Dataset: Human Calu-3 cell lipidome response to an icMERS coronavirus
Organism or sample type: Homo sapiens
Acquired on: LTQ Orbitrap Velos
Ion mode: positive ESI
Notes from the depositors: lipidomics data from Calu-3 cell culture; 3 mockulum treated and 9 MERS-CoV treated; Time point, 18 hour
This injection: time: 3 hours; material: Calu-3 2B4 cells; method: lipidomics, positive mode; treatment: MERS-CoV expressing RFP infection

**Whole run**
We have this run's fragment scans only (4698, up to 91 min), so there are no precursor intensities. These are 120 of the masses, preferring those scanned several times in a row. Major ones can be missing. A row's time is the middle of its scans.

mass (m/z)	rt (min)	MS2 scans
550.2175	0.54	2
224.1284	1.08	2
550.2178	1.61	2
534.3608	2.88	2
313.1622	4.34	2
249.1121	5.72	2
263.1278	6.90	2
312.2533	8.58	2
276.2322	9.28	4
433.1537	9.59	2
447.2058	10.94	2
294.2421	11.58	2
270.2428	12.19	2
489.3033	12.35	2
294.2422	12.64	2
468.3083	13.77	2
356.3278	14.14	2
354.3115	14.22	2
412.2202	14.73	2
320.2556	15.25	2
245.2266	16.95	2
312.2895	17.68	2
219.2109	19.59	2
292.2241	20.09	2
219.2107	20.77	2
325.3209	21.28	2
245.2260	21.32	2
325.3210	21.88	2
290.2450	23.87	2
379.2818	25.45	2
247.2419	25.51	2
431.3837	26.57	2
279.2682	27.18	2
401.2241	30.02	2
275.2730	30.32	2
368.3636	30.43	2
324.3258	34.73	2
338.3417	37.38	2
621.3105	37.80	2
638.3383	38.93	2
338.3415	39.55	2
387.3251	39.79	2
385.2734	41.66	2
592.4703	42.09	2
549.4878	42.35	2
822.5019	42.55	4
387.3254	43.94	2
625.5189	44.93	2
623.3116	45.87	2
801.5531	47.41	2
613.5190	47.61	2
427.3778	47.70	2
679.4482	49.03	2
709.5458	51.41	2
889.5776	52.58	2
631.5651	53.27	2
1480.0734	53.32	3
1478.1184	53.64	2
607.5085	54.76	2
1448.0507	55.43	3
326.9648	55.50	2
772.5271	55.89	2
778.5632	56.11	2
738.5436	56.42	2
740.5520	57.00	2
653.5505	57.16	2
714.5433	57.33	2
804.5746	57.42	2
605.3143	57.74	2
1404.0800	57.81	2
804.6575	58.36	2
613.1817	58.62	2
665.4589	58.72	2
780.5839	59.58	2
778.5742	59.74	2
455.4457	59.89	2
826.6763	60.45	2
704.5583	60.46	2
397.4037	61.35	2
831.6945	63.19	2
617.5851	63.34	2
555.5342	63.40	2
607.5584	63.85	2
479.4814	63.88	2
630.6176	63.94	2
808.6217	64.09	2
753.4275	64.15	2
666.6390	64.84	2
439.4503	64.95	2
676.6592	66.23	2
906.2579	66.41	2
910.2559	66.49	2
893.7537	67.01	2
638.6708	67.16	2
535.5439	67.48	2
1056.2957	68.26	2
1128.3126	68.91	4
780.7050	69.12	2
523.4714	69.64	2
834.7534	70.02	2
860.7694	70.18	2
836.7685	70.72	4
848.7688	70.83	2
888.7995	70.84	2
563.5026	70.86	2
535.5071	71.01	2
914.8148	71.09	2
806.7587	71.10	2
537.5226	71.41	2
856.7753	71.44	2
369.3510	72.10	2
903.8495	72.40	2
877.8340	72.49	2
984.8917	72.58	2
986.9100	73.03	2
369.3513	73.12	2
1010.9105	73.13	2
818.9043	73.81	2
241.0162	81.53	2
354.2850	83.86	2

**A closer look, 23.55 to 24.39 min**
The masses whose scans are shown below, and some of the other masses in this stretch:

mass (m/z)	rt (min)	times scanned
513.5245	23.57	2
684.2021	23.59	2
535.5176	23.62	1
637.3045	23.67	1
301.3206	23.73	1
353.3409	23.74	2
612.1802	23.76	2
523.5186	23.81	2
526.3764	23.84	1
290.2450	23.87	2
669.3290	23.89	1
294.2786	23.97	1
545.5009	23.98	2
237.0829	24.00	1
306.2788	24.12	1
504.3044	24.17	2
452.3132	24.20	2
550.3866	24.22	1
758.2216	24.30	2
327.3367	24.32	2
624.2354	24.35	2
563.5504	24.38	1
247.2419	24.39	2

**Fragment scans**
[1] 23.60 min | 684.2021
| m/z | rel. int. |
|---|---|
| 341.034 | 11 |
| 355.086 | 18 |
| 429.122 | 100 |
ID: Reads as siloxane background ion. A better scan would help confirm this. Estimated probability 0.93.

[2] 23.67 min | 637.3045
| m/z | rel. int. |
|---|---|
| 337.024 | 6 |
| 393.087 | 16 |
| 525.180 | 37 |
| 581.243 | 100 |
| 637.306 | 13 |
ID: Precursor loses C4H8 to 581.243. Tentative formulas, best first: C27H50NaO15+, score 0.61. If right, neutral C27H50O15, [M+Na]+. Under C27H50NaO15+: assigned ions: 581.243 C23H42NaO15+, 525.180 C19H34NaO15+, 393.087 C11H21O15+. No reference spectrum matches.

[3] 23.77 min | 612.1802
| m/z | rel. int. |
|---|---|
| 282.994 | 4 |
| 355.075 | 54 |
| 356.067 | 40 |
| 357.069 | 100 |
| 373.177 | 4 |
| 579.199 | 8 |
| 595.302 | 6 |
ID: Reads as siloxane background ion. A better scan would help confirm this. Estimated probability 0.93.

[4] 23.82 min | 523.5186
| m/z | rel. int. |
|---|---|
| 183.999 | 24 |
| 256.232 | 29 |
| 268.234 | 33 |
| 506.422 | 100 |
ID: Tentative composition C33H67N2O2+. A better scan would help confirm this. Much of the strong signal is not assigned to this ion.

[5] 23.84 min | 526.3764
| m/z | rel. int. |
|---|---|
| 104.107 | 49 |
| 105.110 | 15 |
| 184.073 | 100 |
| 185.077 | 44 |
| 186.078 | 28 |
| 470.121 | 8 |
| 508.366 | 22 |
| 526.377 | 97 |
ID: Tentative composition C26H55NO7P+. The selected precursor is its M+2 isotope peak. Estimated probability 0.84.

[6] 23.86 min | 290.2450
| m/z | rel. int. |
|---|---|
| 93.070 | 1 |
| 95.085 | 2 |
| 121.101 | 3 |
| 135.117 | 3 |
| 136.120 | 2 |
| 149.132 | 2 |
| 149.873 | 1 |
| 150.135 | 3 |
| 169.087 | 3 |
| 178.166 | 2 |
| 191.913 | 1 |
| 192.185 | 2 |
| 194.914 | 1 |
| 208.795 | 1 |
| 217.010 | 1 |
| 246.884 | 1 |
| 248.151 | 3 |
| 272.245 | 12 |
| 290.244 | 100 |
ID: Small ions: 95.085 C7H11+. No formula scored well. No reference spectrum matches.

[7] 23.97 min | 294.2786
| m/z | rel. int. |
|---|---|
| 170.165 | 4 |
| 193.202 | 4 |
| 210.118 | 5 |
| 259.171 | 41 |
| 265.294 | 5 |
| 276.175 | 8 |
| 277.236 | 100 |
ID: The ion is C19H36NO+. A better scan would help confirm this. Much of the strong signal is not assigned to this ion.

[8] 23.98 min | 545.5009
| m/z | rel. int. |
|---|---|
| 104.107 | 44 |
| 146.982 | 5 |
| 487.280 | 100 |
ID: Tentative composition C33H66N2NaO2+. This ion alone may not settle the call. Much of the strong signal is not assigned to this ion.

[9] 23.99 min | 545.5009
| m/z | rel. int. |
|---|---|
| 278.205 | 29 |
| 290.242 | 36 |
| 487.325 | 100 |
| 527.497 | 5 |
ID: Tentative composition C33H66N2NaO2+. This ion alone may not settle the call. Much of the strong signal is not assigned to this ion.

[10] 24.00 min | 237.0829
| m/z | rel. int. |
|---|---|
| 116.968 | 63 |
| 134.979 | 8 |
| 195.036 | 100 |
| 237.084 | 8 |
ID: Reads as inorganic or metal-containing ion. Estimated probability 0.93.

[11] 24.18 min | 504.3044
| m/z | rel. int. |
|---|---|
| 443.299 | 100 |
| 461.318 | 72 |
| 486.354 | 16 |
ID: The ion is C23H48NNaO7P+. A better scan would help confirm this.

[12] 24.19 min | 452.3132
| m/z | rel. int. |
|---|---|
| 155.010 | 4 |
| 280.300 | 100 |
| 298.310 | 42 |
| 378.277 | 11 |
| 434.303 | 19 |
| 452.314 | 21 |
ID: Tentatively the lipid LPE O-17:1 (C22H46NO6P, [M+H]+). A better scan would help confirm this. Estimated probability 0.60.
Assigned peaks:
  155.010 C3H8O5P+
  280.300 C19H38N+ (C3H9O6P lost)
  298.310 C19H40NO+ (C3H7O5P lost)
  378.277 C19H41NO4P+ (C3H6O2 lost)
  434.303 C22H45NO5P+ (H2O lost)
  452.314 C22H47NO6P+ (precursor)

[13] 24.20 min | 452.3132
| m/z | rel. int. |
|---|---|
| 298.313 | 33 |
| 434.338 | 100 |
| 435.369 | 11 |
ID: The ion is C22H47NO6P+. A better scan would help confirm this. Much of the strong signal is not assigned to this ion.

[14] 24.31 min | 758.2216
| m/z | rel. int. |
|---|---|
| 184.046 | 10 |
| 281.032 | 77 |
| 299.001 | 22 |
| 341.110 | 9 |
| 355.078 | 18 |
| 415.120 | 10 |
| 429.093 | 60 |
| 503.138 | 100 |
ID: Reads as siloxane background ion. A better scan would help confirm this. Estimated probability 0.93.

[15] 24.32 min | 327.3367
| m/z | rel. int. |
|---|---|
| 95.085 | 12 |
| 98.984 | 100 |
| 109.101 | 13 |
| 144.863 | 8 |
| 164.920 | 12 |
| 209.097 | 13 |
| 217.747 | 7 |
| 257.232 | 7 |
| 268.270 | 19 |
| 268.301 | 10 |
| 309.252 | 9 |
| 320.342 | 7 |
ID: Tentative composition C20H43N2O+. This ion alone may not settle the call.

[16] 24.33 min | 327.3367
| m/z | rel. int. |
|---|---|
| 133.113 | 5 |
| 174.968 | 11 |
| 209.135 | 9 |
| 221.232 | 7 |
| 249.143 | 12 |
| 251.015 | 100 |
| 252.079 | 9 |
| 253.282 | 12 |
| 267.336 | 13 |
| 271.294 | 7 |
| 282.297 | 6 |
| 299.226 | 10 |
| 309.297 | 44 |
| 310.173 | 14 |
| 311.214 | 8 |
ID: Tentative composition C20H43N2O+. This ion alone may not settle the call. Much of the strong signal is not assigned to this ion.

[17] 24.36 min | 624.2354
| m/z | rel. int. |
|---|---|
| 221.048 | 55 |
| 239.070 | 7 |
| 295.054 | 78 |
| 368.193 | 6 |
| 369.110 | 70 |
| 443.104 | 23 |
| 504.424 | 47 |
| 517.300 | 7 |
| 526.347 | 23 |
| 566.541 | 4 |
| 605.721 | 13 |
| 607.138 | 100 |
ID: Reads as siloxane background ion. A better scan would help confirm this. Estimated probability 0.93.

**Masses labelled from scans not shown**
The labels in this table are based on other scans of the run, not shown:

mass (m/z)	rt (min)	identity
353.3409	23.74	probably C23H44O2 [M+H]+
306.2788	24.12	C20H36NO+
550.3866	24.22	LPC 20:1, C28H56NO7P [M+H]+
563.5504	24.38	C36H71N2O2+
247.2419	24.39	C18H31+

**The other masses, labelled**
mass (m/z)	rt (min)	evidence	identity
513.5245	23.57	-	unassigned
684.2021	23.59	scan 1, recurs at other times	probably a siloxane background ion (perhaps background, or a peak's tail)
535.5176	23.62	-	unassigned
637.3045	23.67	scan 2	unassigned
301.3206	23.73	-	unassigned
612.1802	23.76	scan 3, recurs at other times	probably a siloxane background ion (perhaps background, or a peak's tail)
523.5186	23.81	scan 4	tentatively C33H67N2O2+ (the spectrum may be mixed)
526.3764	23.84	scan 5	perhaps an isotope peak of C26H55NO7P+
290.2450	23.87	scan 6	unassigned
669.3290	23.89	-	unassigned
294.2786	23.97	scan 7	probably C19H36NO+ (the spectrum may be mixed)
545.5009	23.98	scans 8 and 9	tentatively C33H66N2NaO2+ (the spectrum may be mixed)
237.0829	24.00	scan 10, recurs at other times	probably an inorganic or metal-containing ion (perhaps background, or a peak's tail)
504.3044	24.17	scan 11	probably C23H48NNaO7P+
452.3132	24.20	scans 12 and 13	tentatively LPE O-17:1, C22H46NO6P [M+H]+
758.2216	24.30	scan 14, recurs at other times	probably a siloxane background ion (perhaps background, or a peak's tail)
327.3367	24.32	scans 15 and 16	tentatively C20H43N2O+
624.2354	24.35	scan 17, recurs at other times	probably a siloxane background ion (perhaps background, or a peak's tail)